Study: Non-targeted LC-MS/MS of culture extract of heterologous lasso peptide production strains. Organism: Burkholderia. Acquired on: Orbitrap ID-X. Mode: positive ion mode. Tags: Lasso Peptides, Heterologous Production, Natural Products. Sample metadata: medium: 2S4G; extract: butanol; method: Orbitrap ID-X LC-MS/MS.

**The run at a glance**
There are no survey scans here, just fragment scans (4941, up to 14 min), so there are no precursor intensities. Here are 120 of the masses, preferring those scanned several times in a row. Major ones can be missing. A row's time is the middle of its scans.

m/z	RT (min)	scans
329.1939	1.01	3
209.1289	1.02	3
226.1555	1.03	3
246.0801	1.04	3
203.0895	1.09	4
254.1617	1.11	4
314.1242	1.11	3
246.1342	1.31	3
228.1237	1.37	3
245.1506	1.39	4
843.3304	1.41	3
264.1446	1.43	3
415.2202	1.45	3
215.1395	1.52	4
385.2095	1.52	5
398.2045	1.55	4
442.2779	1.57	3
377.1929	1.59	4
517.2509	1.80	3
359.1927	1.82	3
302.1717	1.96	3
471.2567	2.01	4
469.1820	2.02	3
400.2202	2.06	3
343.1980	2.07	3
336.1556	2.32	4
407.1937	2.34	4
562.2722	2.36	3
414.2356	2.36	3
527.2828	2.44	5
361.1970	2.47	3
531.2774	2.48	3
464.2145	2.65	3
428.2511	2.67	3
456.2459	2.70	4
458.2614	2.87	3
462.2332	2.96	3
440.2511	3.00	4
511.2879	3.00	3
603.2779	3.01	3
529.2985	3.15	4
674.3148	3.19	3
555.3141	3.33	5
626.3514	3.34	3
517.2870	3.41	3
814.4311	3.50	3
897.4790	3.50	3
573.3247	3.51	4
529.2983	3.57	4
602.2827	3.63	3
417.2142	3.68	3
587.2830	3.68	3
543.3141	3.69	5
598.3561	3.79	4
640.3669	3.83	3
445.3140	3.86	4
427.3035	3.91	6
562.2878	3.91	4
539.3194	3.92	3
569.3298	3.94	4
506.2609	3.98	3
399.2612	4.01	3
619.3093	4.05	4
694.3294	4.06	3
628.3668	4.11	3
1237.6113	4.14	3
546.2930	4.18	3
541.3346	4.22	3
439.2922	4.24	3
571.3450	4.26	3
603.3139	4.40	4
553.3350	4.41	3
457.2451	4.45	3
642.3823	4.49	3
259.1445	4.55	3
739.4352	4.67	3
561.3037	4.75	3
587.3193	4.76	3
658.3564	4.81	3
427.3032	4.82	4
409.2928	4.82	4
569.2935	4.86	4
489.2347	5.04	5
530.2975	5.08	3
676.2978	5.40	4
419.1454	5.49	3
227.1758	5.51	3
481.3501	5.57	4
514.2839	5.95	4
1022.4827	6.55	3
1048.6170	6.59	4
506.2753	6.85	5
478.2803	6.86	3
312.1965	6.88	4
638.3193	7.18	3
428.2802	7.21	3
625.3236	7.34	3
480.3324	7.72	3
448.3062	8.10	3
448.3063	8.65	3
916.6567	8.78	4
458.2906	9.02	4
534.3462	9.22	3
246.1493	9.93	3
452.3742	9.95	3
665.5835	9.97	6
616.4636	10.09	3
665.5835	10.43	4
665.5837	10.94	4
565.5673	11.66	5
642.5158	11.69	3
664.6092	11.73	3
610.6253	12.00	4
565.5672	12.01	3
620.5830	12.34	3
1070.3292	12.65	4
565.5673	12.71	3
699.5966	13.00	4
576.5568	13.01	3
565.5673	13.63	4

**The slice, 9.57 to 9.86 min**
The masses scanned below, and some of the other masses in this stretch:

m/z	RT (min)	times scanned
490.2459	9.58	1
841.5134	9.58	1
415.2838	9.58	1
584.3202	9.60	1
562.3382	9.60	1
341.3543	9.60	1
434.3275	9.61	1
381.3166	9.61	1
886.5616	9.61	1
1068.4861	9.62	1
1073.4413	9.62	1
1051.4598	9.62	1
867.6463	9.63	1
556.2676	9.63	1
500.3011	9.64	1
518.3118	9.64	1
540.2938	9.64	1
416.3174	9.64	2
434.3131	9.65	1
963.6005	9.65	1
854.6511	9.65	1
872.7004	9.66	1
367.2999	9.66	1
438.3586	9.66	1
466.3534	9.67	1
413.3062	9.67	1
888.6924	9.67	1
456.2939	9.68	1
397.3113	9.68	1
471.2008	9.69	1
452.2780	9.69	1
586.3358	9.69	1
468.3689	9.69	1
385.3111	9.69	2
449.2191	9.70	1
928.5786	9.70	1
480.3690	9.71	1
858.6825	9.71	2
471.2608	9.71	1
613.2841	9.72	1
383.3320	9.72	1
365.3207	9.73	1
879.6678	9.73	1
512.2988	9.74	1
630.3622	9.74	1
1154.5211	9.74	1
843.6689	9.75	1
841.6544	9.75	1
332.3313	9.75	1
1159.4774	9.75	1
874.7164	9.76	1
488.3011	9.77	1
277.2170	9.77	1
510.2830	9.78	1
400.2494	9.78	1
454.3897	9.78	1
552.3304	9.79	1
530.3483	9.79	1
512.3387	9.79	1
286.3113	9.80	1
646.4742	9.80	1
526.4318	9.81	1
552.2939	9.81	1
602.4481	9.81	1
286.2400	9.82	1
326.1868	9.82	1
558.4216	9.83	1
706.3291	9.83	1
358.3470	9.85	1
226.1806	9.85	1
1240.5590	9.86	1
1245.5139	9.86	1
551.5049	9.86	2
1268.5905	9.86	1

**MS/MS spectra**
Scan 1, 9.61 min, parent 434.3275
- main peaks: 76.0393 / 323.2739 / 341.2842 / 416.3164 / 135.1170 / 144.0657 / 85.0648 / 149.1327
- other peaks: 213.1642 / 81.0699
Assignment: Putatively Glycolithocholic acid (C26H43NO4, [M+H]+): C12(C)CCC(O)CC1CCC1C2CCC2(C)C(C(C)CCC(=O)NCC(=O)O)CCC12. Class: Steroids and steroid derivatives.
Peaks: 76.0393 = C2H6NO2+ | 81.0699 = C6H9+ | 85.0648 = C5H9O+ | 135.1170 = C10H15+ | 149.1327 = C11H17+ | 213.1642 = C16H21+ | 323.2739 = C24H35+ | 341.2842 = C24H37O+ loss of C2H7NO3 | 416.3164 = C26H42NO3+ loss of H2O

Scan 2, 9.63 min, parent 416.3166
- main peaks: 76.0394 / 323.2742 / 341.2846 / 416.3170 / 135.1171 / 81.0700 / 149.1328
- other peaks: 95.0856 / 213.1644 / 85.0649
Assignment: Elutes with scan 1, and together they fit one molecule, C26H43NO4, as [M+H]+ there and [M+H-H2O]+ here. That would make the ion C26H42NO3+.
Peaks: 76.0394 = C2H6NO2+ | 81.0700 = C6H9+ | 85.0649 = C5H9O+ | 95.0856 = C7H11+ | 135.1171 = C10H15+ | 149.1328 = C11H17+ | 213.1644 = C16H21+ | 323.2742 = C24H35+ loss of C2H7NO3 | 341.2846 = C24H37O+ loss of C2H5NO2 | 416.3170 = C26H42NO3+ (precursor)

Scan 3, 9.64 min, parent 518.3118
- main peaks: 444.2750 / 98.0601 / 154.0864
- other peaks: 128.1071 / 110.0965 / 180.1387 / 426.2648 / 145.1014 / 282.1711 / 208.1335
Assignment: [M+H]+ of C29H43NO7; a weak lead is CC(=O)CC1CC2(CO2)CC(C=CC(C)=CCC2OC(C)C(NC(=O)C=CC(C)OC(C)=O)CC2C)O1 or something close to it. (p = 0.50).
Peaks: 98.0601 = C5H8NO+ | 110.0965 = C7H12N+ | 128.1071 = C7H14NO+ | 145.1014 = C11H13+ | 154.0864 = C8H12NO2+ | 180.1387 = C11H18NO+ | 208.1335 = C12H18NO2+ | 282.1711 = C15H24NO4+ | 426.2648 = C26H36NO4+ loss of C3H8O3 | 444.2750 = C26H38NO5+ loss of C3H6O2

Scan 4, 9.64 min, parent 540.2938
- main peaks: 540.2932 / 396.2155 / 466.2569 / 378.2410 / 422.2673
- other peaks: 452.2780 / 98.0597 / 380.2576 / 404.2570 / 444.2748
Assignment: Appears at about the same time as scan 3, and together they fit one molecule, C29H43NO7, as [M+H]+ there and [M+Na]+ here. So this ion is probably C29H43NNaO7+.
Peaks: 98.0597 = C5H8NO+ | 378.2410 = C23H33NNaO2+ | 396.2155 = C22H31NNaO4+ | 404.2570 = C25H35NNaO2+ | 422.2673 = C25H37NNaO3+ | 444.2748 = C26H38NO5+ loss of C3H5NaO2 | 452.2780 = C26H39NNaO4+ loss of C3H4O3 | 466.2569 = C26H37NNaO5+ loss of C3H6O2 | 540.2932 = C29H43NNaO7+ (precursor)

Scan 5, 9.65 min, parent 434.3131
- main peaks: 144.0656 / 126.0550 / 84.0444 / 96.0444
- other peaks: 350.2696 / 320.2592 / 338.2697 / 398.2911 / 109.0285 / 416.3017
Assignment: Likely formula C22H43NO7 ([M+H]+, ion C22H44NO7+). (p = 0.99). Likely class: Organooxygen compounds.
Peaks: 84.0444 = C4H6NO+ | 96.0444 = C5H6NO+ | 109.0285 = C6H5O2+ | 126.0550 = C6H8NO2+ | 144.0656 = C6H10NO3+ | 320.2592 = C20H34NO2+ | 338.2697 = C20H36NO3+ | 350.2696 = C21H36NO3+ | 398.2911 = C22H40NO5+ loss of 2 H2O | 416.3017 = C22H42NO6+ loss of H2O
Structure candidates for C22H43NO7 [M+H]+, most likely first: CCCCCCCCCCCCCC(O)CC(=O)NC1C(O)OC(CO)C(O)C1O (in silico): 8% | CCCCCCCCCCCCCC(O)CC(=O)NC(C=O)C(O)C(O)C(O)CO (in silico): 7% | none of these: 85%

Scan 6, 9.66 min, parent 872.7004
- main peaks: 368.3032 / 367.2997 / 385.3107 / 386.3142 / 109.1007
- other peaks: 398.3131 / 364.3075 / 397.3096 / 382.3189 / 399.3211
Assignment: Fragments with one fitting formula: 109.1007 C8H13+. No formula scored well. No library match.

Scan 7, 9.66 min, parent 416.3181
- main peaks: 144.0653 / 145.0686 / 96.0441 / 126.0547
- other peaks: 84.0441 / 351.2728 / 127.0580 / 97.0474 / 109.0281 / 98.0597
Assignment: Elutes with scan 1, and together they fit one molecule, C26H43NO4, as [M+H]+ there and [M+H-H2O]+ here. The ion is then C26H42NO3+.
Peaks: 84.0441 = C4H6NO+ | 96.0441 = C5H6NO+ | 98.0597 = C5H8NO+ | 109.0281 = C6H5O2+ | 126.0547 = C6H8NO2+ | 144.0653 = C6H10NO3+

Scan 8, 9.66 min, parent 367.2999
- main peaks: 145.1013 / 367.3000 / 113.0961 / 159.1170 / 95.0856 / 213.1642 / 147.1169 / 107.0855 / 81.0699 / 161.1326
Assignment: Precursor ion composition C26H39O+; no structure assigned.
Peaks: 81.0699 = C6H9+ | 95.0856 = C7H11+ | 107.0855 = C8H11+ | 113.0961 = C7H13O+ | 145.1013 = C11H13+ | 147.1169 = C11H15+ | 159.1170 = C12H15+ | 161.1326 = C12H17+ | 213.1642 = C16H21+ | 367.3000 = C26H39O+ (precursor)

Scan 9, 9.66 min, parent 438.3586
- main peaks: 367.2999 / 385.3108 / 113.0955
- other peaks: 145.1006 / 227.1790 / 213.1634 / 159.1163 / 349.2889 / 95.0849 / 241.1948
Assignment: [M+NH4]+ of C26H44O4; a weak lead is CCC(=O)CCC(C)C1CCC2C3C(O)CC4CC(O)CCC4(C)C3CC(O)C12C or something close to it. (p = 0.51). Likely class: Steroids and steroid derivatives.
Peaks: 95.0849 = C7H11+ | 113.0955 = C7H13O+ | 145.1006 = C11H13+ | 159.1163 = C12H15+ | 213.1634 = C16H21+ | 227.1790 = C17H23+ | 349.2889 = C26H37+ | 367.2999 = C26H39O+ | 385.3108 = C26H41O2+ loss of 2 H2O + NH3
Structure candidates for C26H44O4 [M+NH4]+, most likely first: CCC(=O)CCC(C)C1CCC2C3C(O)CC4CC(O)CCC4(C)C3CC(O)C12C: 40% | CC(C=O)CC(C)C1CCC2C3C(O)C(C)C4CC(O)CCC4(C)C3CC(O)C12C: 7% | CC(=O)CCC(C)C1CCC2C3C(O)CC4(C)CC(O)CCC4(C)C3CC(O)C12C: 4% | CCC(=O)CCC(C)C1CCC2C3CC(O)C4CC(O)CCC4(C)C3CC(O)C12C: 4% | none of these: 45%

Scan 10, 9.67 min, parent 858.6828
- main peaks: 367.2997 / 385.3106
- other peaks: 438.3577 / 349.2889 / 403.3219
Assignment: Elutes with scan 9, and the two masses fit one molecule, C26H44O4, as [M+NH4]+ there and [2M+NH4]+ here. [2M+NH4]+ of C26H44O4; a weak lead is CCC(=O)CCC(C)C1CCC2C3C(O)CC4CC(O)CCC4(C)C3CC(O)C12C or something close to it. (p = 0.50). Likely class: Steroids and steroid derivatives. This ion alone may not settle the call.
Peaks: 349.2889 = C26H37+ | 367.2997 = C26H39O+ | 385.3106 = C26H41O2+ | 403.3219 = C26H43O3+ | 438.3577 = C26H48NO4+

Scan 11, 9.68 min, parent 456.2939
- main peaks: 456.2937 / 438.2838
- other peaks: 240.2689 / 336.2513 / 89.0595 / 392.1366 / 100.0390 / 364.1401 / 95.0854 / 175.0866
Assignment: Elutes with scan 5, and the two masses fit one molecule, C22H43NO7, as [M+H]+ there and [M+Na]+ here. So this ion is probably C22H43NNaO7+.
Peaks: 89.0595 = C4H9O2+ | 95.0854 = C7H11+ | 100.0390 = C4H6NO2+ | 240.2689 = C16H34N+ | 336.2513 = C18H35NNaO3+ | 438.2838 = C22H41NNaO6+ loss of H2O | 456.2937 = C22H43NNaO7+ (precursor)

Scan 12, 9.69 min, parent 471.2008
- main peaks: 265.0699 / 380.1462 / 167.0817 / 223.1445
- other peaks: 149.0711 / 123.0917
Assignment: Fragments with one fitting formula: 167.0817 C8H11N2O2+. Tentative formulas, best first: C25H28N4NaO4+ 0.10. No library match.

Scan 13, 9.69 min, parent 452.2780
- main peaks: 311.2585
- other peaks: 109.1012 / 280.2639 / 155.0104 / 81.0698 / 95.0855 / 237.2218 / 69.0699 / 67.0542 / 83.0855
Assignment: Fragments are those of a lysophosphatidylethanolamine. Mass fits LPE 16:1, C21H42NO7P, as [M+H]+.
Peaks: 67.0542 = C5H7+ | 69.0699 = C5H9+ | 81.0698 = C6H9+ | 83.0855 = C6H11+ | 95.0855 = C7H11+ | 109.1012 = C8H13+ | 155.0104 = C3H8O5P+ | 237.2218 = C16H29O+ | 280.2639 = C18H34NO+ | 311.2585 = C19H35O3+

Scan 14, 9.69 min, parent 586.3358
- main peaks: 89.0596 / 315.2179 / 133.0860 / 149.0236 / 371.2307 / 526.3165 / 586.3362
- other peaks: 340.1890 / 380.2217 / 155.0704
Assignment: Likely formula C31H49NO8 ([M+Na]+, ion C31H49NNaO8+). A better scan would help confirm this. (p = 0.93).
Peaks: 149.0236 = C8H5O3+ | 155.0704 = C8H11O3+ | 315.2179 = C17H31O5+ | 340.1890 = C19H27NNaO3+ | 371.2307 = C19H33NO6+• | 526.3165 = C31H44NO6+ | 586.3362 = C31H49NNaO8+ (precursor)

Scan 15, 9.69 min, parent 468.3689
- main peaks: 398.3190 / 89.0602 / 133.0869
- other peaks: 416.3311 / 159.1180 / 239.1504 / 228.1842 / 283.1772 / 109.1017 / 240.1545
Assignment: Best ion formula, uncertain: C27H50NO5+. (p = 0.63).
Peaks: 109.1017 = C8H13+ | 398.3190 = C27H42O2+•

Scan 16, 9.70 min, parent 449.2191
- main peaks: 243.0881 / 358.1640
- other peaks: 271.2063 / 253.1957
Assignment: Tentative formulas, best first: C25H29N4O4+ 0.59. Top candidate: [M+H]+ of C25H28N4O4. Assuming C25H29N4O4+: fragment formulas: 253.1957 C19H25+, 243.0881 C12H11N4O2+. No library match.

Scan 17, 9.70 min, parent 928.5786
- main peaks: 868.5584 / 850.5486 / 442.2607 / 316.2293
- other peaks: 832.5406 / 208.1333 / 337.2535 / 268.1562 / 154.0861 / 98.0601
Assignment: Likely formula C52H81NO13 ([M+H]+, ion C52H82NO13+). (p = 0.75).
Peaks: 98.0601 = C5H8NO+ | 154.0861 = C8H12NO2+ | 208.1333 = C12H18NO2+ | 337.2535 = C24H33O+ | 442.2607 = C26H36NO5+ | 850.5486 = C50H76NO10+ loss of C2H6O3 | 868.5584 = C50H78NO11+ loss of C2H4O2
Structure candidates for C52H81NO13 [M+H]+, most likely first: COC1CC2CCC(C)C(O)(O2)C(=O)C(=O)N2CCCCC2(C)C(=O)OC(C(C)CC2CCC(O)C(OC)C2)CC(=O)C(C)C=C(C)C(O)C(OC)C(=O)C(C)CC(C)C=CC=CC=C1C: 5% | COC1CC2CCC(C)C(OC)(O2)C(=O)C(=O)N2CCCCC2C(=O)OC(C(C)CC2CCC(O)C(OC)C2)CC(=O)C(C)C=C(C)C(O)C(OC)C(=O)C(C)CC(C)C=CC=CC=C1C: 4% | COC1CC2CCC(C)C(O)(O2)C(=O)C(=O)N2CCCCC2C(=O)OC(C(C)CC2CCC(O)C(OC)C2)CC(=O)C(C)C=C(C)C(OC)C(OC)C(=O)C(C)CC(C)C=CC=CC=C1C: 4% | Homorapamycin A, CCC1CCC2CC(OC)C(C)=CC=CC=CC(C)CC(C)C(=O)C(OC)C(O)C(C)=CC(C)C(=O)CC(C(C)CC3CCC(O)C(OC)C3)OC(=O)C3CCCCN3C(=O)C(=O)C1(O)O2: 3% | none of these: 84%

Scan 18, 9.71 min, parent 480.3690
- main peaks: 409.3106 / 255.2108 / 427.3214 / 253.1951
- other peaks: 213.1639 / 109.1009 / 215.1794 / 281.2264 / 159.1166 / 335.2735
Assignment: Level 3: related to the [M+NH4]+ ion of trihydroxycholestanoic acid, CC(CCCC(C)C1CCC2C3C(O)CC4CC(O)CCC4(C)C3CC(O)C12C)C(=O)O, with +C (+12.0000 Da). Ion C28H50NO5+, neutral C28H46O5. The link is tentative.
Peaks: 109.1009 = C8H13+ | 159.1166 = C12H15+ | 213.1639 = C16H21+ | 215.1794 = C16H23+ | 253.1951 = C19H25+ | 255.2108 = C19H27+ | 409.3106 = C28H41O2+ | 427.3214 = C28H43O3+ loss of 2 H2O + NH3

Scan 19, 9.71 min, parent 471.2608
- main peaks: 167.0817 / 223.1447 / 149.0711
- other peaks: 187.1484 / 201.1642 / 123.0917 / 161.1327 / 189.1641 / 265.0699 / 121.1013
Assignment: Likely formula C25H34N4O5 ([M+H]+, ion C25H35N4O5+). (p = 0.71). Likely class: Benzene and substituted derivatives.
Peaks: 121.1013 = C9H13+ | 123.0917 = C7H11N2+ | 149.0711 = C8H9N2O+ | 161.1327 = C12H17+ | 167.0817 = C8H11N2O2+ | 187.1484 = C14H19+ | 189.1641 = C14H21+ | 201.1642 = C15H21+ | 223.1447 = C12H19N2O2+
Structure candidates for C25H34N4O5 [M+H]+, most likely first: Cc1ccc(NC(=O)Nc2ccc(C)c(NC(=O)OCC(C)C)c2)cc1NC(=O)OCC(C)C: 8% | CCCCOC(=O)Nc1cc(NC(=O)Nc2ccc(C)c(NC(=O)OCCCC)c2)ccc1C: 5% | none of these: 87%

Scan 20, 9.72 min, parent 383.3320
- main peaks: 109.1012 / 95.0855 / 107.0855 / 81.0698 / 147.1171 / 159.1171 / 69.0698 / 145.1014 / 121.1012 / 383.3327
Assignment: The ion is best explained as C27H43O+.
Peaks: 69.0698 = C5H9+ | 81.0698 = C6H9+ | 95.0855 = C7H11+ | 107.0855 = C8H11+ | 109.1012 = C8H13+ | 121.1012 = C9H13+ | 145.1014 = C11H13+ | 147.1171 = C11H15+ | 159.1171 = C12H15+ | 383.3327 = C27H43O+ (precursor)

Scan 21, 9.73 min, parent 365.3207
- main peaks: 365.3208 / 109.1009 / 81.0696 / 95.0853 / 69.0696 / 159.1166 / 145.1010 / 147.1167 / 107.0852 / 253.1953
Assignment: Ion formula C27H41+; adduct and structure open. (p = 0.99). Likely class: Steroids and steroid derivatives.
Peaks: 69.0696 = C5H9+ | 81.0696 = C6H9+ | 95.0853 = C7H11+ | 107.0852 = C8H11+ | 109.1009 = C8H13+ | 145.1010 = C11H13+ | 147.1167 = C11H15+ | 159.1166 = C12H15+ | 253.1953 = C19H25+ | 365.3208 = C27H41+ (precursor)

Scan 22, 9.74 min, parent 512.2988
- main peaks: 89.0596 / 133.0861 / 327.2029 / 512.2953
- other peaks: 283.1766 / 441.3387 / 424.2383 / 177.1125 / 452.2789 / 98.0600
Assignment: Fragments with one fitting formula: 133.0861 C6H13O3+, 98.0600 C5H8NO+, 89.0596 C4H9O2+. Tentative formulas, best first: C28H43NNaO6+ 0.14. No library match.

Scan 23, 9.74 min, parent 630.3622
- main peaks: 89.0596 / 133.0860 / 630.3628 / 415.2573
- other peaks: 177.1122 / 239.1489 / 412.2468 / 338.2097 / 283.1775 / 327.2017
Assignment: Fragments with one fitting formula: 133.0860 C6H13O3+, 89.0596 C4H9O2+. Tentative formulas, best first: C33H53NNaO9+ 0.15. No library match.

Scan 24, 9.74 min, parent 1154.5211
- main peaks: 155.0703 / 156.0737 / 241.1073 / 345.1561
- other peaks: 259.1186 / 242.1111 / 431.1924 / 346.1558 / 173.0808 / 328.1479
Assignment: Best ion formula, uncertain: C52H84NO27+. (p = 0.88). Likely class: Carboxylic acids and derivatives.
Peaks: 155.0703 = C8H11O3+ | 173.0808 = C8H13O4+ | 241.1073 = C12H17O5+ | 259.1186 = C12H19O6+ | 345.1561 = C19H23NO5+• | 431.1924 = C20H31O10+

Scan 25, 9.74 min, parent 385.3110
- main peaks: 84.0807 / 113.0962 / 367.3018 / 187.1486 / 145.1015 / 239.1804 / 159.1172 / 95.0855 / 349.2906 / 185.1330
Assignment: Appears at about the same time as scan 9, and together they fit one molecule, C26H44O4, as [M+NH4]+ there and [M+H-2H2O]+ here. Going by this scan only: Losses from the precursor: 2 H2O to 349.2906. Fragments with one fitting formula: 159.1172 C12H15+, 145.1015 C11H13+, 113.0962 C7H13O+, 95.0855 C7H11+, 84.0807 C5H10N+. No formula scored well. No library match.

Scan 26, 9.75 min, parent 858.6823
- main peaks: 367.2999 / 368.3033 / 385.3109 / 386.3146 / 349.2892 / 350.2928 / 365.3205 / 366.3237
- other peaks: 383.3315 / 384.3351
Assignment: Elutes with scan 9, and the two masses fit one molecule, C26H44O4, as [M+NH4]+ there and [2M+NH4]+ here. That would make the ion C52H92NO8+.
Peaks: 349.2892 = C26H37+ | 365.3205 = C27H41+ | 367.2999 = C26H39O+ | 383.3315 = C27H43O+ | 385.3109 = C26H41O2+

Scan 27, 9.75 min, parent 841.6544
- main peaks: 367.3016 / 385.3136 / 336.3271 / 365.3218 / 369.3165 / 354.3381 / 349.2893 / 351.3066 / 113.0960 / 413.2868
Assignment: Ion formula C52H89O8+; adduct and structure open. A better scan would help confirm this.

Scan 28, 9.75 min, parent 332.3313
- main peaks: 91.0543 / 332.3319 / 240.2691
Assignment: [M]+ of C23H42N; a weak lead is Benzyl-dimethyl-tetradecylammonium, CCCCCCCCCCCCCC[N+](C)(C)Cc1ccccc1 or something close to it. (p = 0.60). Likely class: Benzene and substituted derivatives.
Peaks: 91.0543 = C7H7+ | 240.2691 = C16H34N+ loss of C7H8 | 332.3319 = C23H42N+ (precursor)

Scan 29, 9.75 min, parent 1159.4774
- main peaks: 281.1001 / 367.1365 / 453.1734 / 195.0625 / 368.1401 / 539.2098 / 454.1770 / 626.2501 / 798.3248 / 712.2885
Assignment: Likely formula C52H80O27 ([M+Na]+, ion C52H80NaO27+). (p = 0.81).
Peaks: 195.0625 = C8H12NaO4+ | 281.1001 = C12H18NaO6+ | 367.1365 = C16H24NaO8+ | 453.1734 = C20H30NaO10+
Structure candidates for C52H80O27 [M+Na]+, most likely first: CC(O)CC(=O)OC(C)CC(=O)OC(C)CC(=O)OC(C)CC(=O)OC(C)CC(=O)OC(C)CC(=O)OC(C)CC(=O)OC(C)CC(=O)OC(C)CC(=O)OC(C)CC(=O)OC(C)CC(=O)OC(C)CC(=O)OC(C)CC(=O)O (in silico): 18% | none of these: 82%

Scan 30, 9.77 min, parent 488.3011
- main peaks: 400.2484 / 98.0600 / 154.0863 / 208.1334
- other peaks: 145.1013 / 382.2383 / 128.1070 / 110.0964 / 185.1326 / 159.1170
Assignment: Likely formula C28H41NO6 ([M+H]+, ion C28H42NO6+). (p = 0.81).
Peaks: 98.0600 = C5H8NO+ | 110.0964 = C7H12N+ | 128.1070 = C7H14NO+ | 145.1013 = C11H13+ | 154.0863 = C8H12NO2+ | 159.1170 = C12H15+ | 185.1326 = C14H17+ | 208.1334 = C12H18NO2+ | 382.2383 = C24H32NO3+ | 400.2484 = C24H34NO4+ loss of C4H8O2
Structure candidates, most likely first: CC(=O)OC(C)C=CC(=O)NC1CC(C)C(CC=C(C)C=CC2OC(C)(C)CC3(CO3)C2O)OC1C as [M+H-H2O]+: 8% | CC(C=CC1CC(C)=CC(=O)O1)=CCC1OC(C)C(NC(=O)C=CC(C)OC(=O)C(C)C)CC1C as [M+H]+ (in silico): 8% | CCC(=O)CC1CC2(CO2)C(O)C(C=CC(C)=CCC2OC(C)C(NC(=O)C=CC(C)O)CC2C)O1 as [M+H-H2O]+: 4% | none of these: 80%

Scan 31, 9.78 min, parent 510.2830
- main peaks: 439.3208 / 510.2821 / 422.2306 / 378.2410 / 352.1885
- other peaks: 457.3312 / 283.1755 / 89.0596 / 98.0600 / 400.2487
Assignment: Appears at about the same time as scan 30, and the two masses fit one molecule, C28H41NO6, as [M+H]+ there and [M+Na]+ here. That would make the ion C28H41NNaO6+.
Peaks: 98.0600 = C5H8NO+ | 352.1885 = C20H27NNaO3+ | 378.2410 = C23H33NNaO2+ | 400.2487 = C24H34NO4+ | 422.2306 = C24H33NNaO4+ loss of C4H8O2 | 510.2821 = C28H41NNaO6+ (precursor)

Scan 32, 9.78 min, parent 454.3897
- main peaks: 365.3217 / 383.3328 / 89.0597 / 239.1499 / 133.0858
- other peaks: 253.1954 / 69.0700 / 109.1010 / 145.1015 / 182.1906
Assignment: [M+NH4]+ of C27H48O4; a weak lead is 5beta-cholestane-3alpha,7alpha,12alpha,26-tetrol, CC(CO)CCCC(C)C1CCC2C3C(O)CC4CC(O)CCC4(C)C3CC(O)C12C or something close to it. (p = 0.58). Likely class: Steroids and steroid derivatives.
Peaks: 69.0700 = C5H9+ | 109.1010 = C8H13+ | 145.1015 = C11H13+ | 182.1906 = C12H24N+ | 365.3217 = C27H41+
Structure candidates for C27H48O4 [M+NH4]+, most likely first: 5beta-cholestane-3alpha,7alpha,12alpha,26-tetrol, CC(CO)CCCC(C)C1CCC2C3C(O)CC4CC(O)CCC4(C)C3CC(O)C12C: 19% | Cholestane-3,7,12,25-tetrol, CC(CCCC(C)(C)O)C1CCC2C3C(O)CC4CC(O)CCC4(C)C3CC(O)C12C: 9% | CC(C)CCC(O)C(C)C1CCC2C3C(O)CC4CC(O)CCC4(C)C3CC(O)C12C: 9% | 5beta-Cholestane-3alpha,7alpha,12alpha,23-tetrol, CC(C)CC(O)CC(C)C1CCC2C3C(O)CC4CC(O)CCC4(C)C3CC(O)C12C: 4% | none of these: 59%

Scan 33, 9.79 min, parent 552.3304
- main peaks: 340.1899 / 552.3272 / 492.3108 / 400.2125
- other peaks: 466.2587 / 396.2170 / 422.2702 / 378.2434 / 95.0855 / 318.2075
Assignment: Ion formula C31H47NNaO6+; adduct and structure open. This ion alone may not settle the call. (p = 0.98).
Peaks: 95.0855 = C7H11+ | 318.2075 = C19H28NO3+ | 340.1899 = C21H26NO3+ | 378.2434 = C25H32NO2+ | 396.2170 = C24H30NO4+ | 400.2125 = C23H30NO5+ | 422.2702 = C27H36NO3+ | 492.3108 = C31H42NO4+ | 552.3272 = C31H47NNaO6+ (precursor)

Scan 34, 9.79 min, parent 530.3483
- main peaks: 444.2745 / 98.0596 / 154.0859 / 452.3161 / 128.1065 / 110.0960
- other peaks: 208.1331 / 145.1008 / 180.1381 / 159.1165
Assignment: Ion formula C31H48NO6+; adduct and structure open. (p = 1.00).
Peaks: 98.0596 = C5H8NO+ | 110.0960 = C7H12N+ | 128.1065 = C7H14NO+ | 145.1008 = C11H13+ | 154.0859 = C8H12NO2+ | 159.1165 = C12H15+ | 180.1381 = C11H18NO+ | 208.1331 = C12H18NO2+ | 444.2745 = C26H38NO5+ loss of C5H10O | 452.3161 = C29H42NO3+ loss of C2H6O3

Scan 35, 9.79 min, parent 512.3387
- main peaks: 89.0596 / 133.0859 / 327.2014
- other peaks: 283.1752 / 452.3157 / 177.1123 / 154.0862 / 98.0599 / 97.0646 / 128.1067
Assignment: Best ion formula, uncertain: C31H46NO5+. This ion alone may not settle the call. (p = 0.66).
Peaks: 97.0646 = C6H9O+ | 98.0599 = C5H8NO+ | 128.1067 = C7H14NO+ | 154.0862 = C8H12NO2+ | 452.3157 = C29H42NO3+ loss of C2H4O2

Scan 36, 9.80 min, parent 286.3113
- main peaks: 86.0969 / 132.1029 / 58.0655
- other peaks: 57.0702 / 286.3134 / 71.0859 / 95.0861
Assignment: Best ion formula, uncertain: C18H40NO+. (p = 0.86).
Peaks: 57.0702 = C4H9+ | 58.0655 = C3H8N+ | 71.0859 = C5H11+ | 86.0969 = C5H12N+ | 95.0861 = C7H11+ | 286.3134 = C18H40NO+ (precursor)

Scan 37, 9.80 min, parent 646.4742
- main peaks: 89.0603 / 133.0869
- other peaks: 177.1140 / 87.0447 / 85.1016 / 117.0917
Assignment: Tentatively CCCCCCCCCOCCOCCOCCOCCOCCOCCOCCOCCOCCOCCOCCO (C31H64O12, [M+NH4]+). (p = 0.67). Likely class: Organooxygen compounds.
Peaks: 85.1016 = C6H13+ | 87.0447 = C4H7O2+ | 89.0603 = C4H9O2+ | 117.0917 = C6H13O2+ | 133.0869 = C6H13O3+ | 177.1140 = C11H15NO+•
Structure candidates for C31H64O12 [M+NH4]+, most likely first: CCCCCCCCCOCCOCCOCCOCCOCCOCCOCCOCCOCCOCCOCCO: 67% | none of these: 33%

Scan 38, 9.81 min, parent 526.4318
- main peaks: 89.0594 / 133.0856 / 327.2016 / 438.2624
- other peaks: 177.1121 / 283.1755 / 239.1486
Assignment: Likely formula C27H56O8 ([M+NH4]+, ion C27H60NO8+). (p = 0.97). Likely class: Organooxygen compounds.
Peaks: 239.1486 = C10H23O6+ | 283.1755 = C12H27O7+ | 327.2016 = C14H31O8+
Structure candidates for C27H56O8 [M+NH4]+, most likely first: CCCCCCCCCCCCCOCCOCCOCCOCCOCCOCCOCCO: 19% | CCCCCCCCCCCC(C)OCCOCCOCCOCCOCCOCCOCCO (in silico): 10% | none of these: 71%

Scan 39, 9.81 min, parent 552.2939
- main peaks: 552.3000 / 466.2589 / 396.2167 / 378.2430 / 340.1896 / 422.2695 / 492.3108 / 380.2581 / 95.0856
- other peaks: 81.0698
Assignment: Fragments with one fitting formula: 95.0856 C7H11+, 81.0698 C6H9+. No formula scored well. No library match.

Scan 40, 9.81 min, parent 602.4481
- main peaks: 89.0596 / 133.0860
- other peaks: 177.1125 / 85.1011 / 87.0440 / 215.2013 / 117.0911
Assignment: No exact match. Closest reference: Polidocanol, CCCCCCCCCCCCOCCOCCOCCOCCOCCOCCOCCOCCOCCO ([M+NH4]+ 600.4681), shifted by +1.9793 (+O -CH2). Likely C29H60O11, observed as [M+NH4]+. The link is tentative.
Peaks: 85.1011 = C6H13+ | 87.0440 = C4H7O2+ | 89.0596 = C4H9O2+ | 117.0911 = C6H13O2+ | 133.0860 = C6H13O3+ | 177.1125 = C8H17O4+ | 215.2013 = C13H27O2+

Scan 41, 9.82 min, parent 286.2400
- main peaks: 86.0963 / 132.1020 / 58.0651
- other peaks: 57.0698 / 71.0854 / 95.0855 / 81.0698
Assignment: Fragments with one fitting formula: 86.0963 C5H12N+, 71.0854 C5H11+, 58.0651 C3H8N+, 57.0698 C4H9+. No formula scored well. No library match.

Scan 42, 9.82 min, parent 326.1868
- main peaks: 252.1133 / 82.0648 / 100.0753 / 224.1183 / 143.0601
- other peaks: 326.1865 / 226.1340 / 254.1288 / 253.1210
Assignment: Likely formula C19H23N3O2 ([M+H]+, ion C19H24N3O2+). (p = 0.74).
Peaks: 82.0648 = C5H8N+ | 100.0753 = C5H10NO+ | 143.0601 = C9H7N2+ | 224.1183 = C14H14N3+ | 226.1340 = C14H16N3+ | 252.1133 = C15H14N3O+ loss of C4H10O | 254.1288 = C15H16N3O+ loss of C4H8O | 326.1865 = C19H24N3O2+ (precursor)

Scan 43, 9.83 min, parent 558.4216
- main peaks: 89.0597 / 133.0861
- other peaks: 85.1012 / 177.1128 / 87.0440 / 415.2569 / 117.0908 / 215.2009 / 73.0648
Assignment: Tentatively CCCCCCCCCOCCOCCOCCOCCOCCOCCOCCOCCOCCO (C27H56O10, [M+NH4]+). (p = 0.69). Likely class: Organooxygen compounds.
Peaks: 73.0648 = C4H9O+ | 85.1012 = C6H13+ | 87.0440 = C4H7O2+ | 89.0597 = C4H9O2+ | 117.0908 = C6H13O2+ | 133.0861 = C6H13O3+ | 177.1128 = C8H17O4+ | 215.2009 = C13H27O2+
Structure candidates for C27H56O10 [M+NH4]+, most likely first: CCCCCCCCCOCCOCCOCCOCCOCCOCCOCCOCCOCCO: 69% | none of these: 31%

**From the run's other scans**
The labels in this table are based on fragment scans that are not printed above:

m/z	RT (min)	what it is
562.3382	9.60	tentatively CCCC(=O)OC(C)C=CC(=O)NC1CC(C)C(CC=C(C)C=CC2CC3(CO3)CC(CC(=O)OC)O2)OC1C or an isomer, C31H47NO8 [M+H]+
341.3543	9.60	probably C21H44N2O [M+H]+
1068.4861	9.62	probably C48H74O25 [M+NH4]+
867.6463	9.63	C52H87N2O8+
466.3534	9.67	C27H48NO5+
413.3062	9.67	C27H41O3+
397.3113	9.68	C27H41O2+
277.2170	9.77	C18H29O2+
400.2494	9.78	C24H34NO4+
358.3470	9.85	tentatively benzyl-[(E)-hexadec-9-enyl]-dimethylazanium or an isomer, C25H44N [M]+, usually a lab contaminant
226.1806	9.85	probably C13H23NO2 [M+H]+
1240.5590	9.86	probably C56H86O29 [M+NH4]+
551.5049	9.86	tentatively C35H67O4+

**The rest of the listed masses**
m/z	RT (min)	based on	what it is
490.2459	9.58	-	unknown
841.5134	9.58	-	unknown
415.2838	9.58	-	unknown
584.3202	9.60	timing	probably [M+Na]+ of the molecule that gives 562.3382 (C31H47NO8)
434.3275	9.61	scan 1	putatively Glycolithocholic acid, C26H43NO4 [M+H]+
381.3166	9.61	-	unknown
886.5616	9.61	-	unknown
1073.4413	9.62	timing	probably [M+Na]+ of the molecule that gives 1068.4861 (C48H74O25)
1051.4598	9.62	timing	probably [M+H]+ of the molecule that gives 1068.4861 (C48H74O25)
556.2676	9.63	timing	probably [M+K]+ of the molecule that gives 518.3118 (C29H43NO7)
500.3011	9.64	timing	probably [M+H-H2O]+ of the molecule that gives 518.3118 (C29H43NO7)
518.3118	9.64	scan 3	tentatively CC(=O)CC1CC2(CO2)CC(C=CC(C)=CCC2OC(C)C(NC(=O)C=CC(C)OC(C)=O)CC2C)O1 or an isomer, C29H43NO7 [M+H]+
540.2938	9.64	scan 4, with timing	probably [M+Na]+ of the molecule that gives 518.3118 (C29H43NO7)
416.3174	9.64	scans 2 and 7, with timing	probably [M+H-H2O]+ of the molecule that gives 434.3275 (putatively Glycolithocholic acid)
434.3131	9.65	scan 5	probably C22H43NO7 [M+H]+
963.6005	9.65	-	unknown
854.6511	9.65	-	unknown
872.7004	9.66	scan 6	unknown
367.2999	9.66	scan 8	C26H39O+
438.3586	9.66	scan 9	tentatively CCC(=O)CCC(C)C1CCC2C3C(O)CC4CC(O)CCC4(C)C3CC(O)C12C or an isomer, C26H44O4 [M+NH4]+
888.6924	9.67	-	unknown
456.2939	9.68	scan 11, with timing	probably [M+Na]+ of the molecule that gives 434.3131 (C22H43NO7)
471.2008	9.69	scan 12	unknown
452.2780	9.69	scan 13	LPE 16:1, C21H42NO7P [M+H]+
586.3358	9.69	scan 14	probably C31H49NO8 [M+Na]+
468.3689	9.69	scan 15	tentatively C27H50NO5+
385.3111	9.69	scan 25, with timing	probably [M+H-2H2O]+ of the molecule that gives 438.3586 (C26H44O4)
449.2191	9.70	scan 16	unknown
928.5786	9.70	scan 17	probably C52H81NO13 [M+H]+
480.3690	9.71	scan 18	probably C28H46O5 [M+NH4]+
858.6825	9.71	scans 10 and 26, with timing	probably [2M+NH4]+ of the molecule that gives 438.3586 (C26H44O4)
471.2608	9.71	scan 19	probably C25H34N4O5 [M+H]+
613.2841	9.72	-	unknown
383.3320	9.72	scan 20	C27H43O+
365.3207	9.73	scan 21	C27H41+
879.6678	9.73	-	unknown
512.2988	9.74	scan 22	unknown
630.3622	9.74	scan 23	unknown
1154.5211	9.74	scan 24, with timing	probably [M+NH4]+ of the molecule that gives 1159.4774 (C52H80O27)
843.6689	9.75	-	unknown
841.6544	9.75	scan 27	probably C52H89O8+
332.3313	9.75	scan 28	tentatively Benzyl-dimethyl-tetradecylammonium or an isomer, C23H42N [M]+, usually a lab contaminant
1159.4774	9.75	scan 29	probably C52H80O27 [M+Na]+
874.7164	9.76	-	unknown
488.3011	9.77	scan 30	probably C28H41NO6 [M+H]+
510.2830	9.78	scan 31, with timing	probably [M+Na]+ of the molecule that gives 488.3011 (C28H41NO6)
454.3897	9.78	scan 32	tentatively 5beta-cholestane-3alpha,7alpha,12alpha,26-tetrol or an isomer, C27H48O4 [M+NH4]+
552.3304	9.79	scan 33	probably C31H47NNaO6+
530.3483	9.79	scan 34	C31H48NO6+
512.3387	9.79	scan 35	tentatively C31H46NO5+
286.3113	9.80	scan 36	tentatively C18H40NO+
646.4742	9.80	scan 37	tentatively CCCCCCCCCOCCOCCOCCOCCOCCOCCOCCOCCOCCOCCOCCO, C31H64O12 [M+NH4]+, usually a lab contaminant
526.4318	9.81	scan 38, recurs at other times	probably C27H56O8 [M+NH4]+ (perhaps background, or a peak's tail)
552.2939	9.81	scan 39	unknown
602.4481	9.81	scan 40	probably C29H60O11 [M+NH4]+
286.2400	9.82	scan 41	unknown
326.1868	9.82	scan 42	probably C19H23N3O2 [M+H]+
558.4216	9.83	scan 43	tentatively CCCCCCCCCOCCOCCOCCOCCOCCOCCOCCOCCOCCO, C27H56O10 [M+NH4]+, usually a lab contaminant
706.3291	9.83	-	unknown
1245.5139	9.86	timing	probably [M+Na]+ of the molecule that gives 1240.5590 (C56H86O29)
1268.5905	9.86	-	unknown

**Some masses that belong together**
- At 9.60 min, 2 masses probably come from one molecule, tentatively CCCC(=O)OC(C)C=CC(=O)NC1CC(C)C(CC=C(C)C=CC2CC3(CO3)CC(CC(=O)OC)O2)OC1C or an isomer (C31H47NO8): 562.3382 [M+H]+ and 584.3202 [M+Na]+.
- At 9.61 min, 2 masses probably come from one molecule, putatively Glycolithocholic acid (C26H43NO4): 434.3275 [M+H]+ and 416.3174 [M+H-H2O]+.
- At 9.62 min, 3 masses probably come from one molecule, C48H74O25: 1068.4861 [M+NH4]+, 1051.4598 [M+H]+ and 1073.4413 [M+Na]+.
- At 9.64 min, 4 masses probably come from one molecule, tentatively CC(=O)CC1CC2(CO2)CC(C=CC(C)=CCC2OC(C)C(NC(=O)C=CC(C)OC(C)=O)CC2C)O1 or an isomer (C29H43NO7): 518.3118 [M+H]+, 540.2938 [M+Na]+, 556.2676 [M+K]+ and 500.3011 [M+H-H2O]+.
- At 9.65 min, 2 masses probably come from one molecule, C22H43NO7: 434.3131 [M+H]+ and 456.2939 [M+Na]+.
- At 9.66 min, 3 masses probably come from one molecule, tentatively CCC(=O)CCC(C)C1CCC2C3C(O)CC4CC(O)CCC4(C)C3CC(O)C12C or an isomer (C26H44O4): 438.3586 [M+NH4]+, 385.3111 [M+H-2H2O]+ and 858.6825 [2M+NH4]+.
- At 9.75 min, 2 masses probably come from one molecule, C52H80O27: 1159.4774 [M+Na]+ and 1154.5211 [M+NH4]+.
- At 9.77 min, 2 masses probably come from one molecule, C28H41NO6: 488.3011 [M+H]+ and 510.2830 [M+Na]+.
- At 9.86 min, 2 masses probably come from one molecule, C56H86O29: 1240.5590 [M+NH4]+ and 1245.5139 [M+Na]+.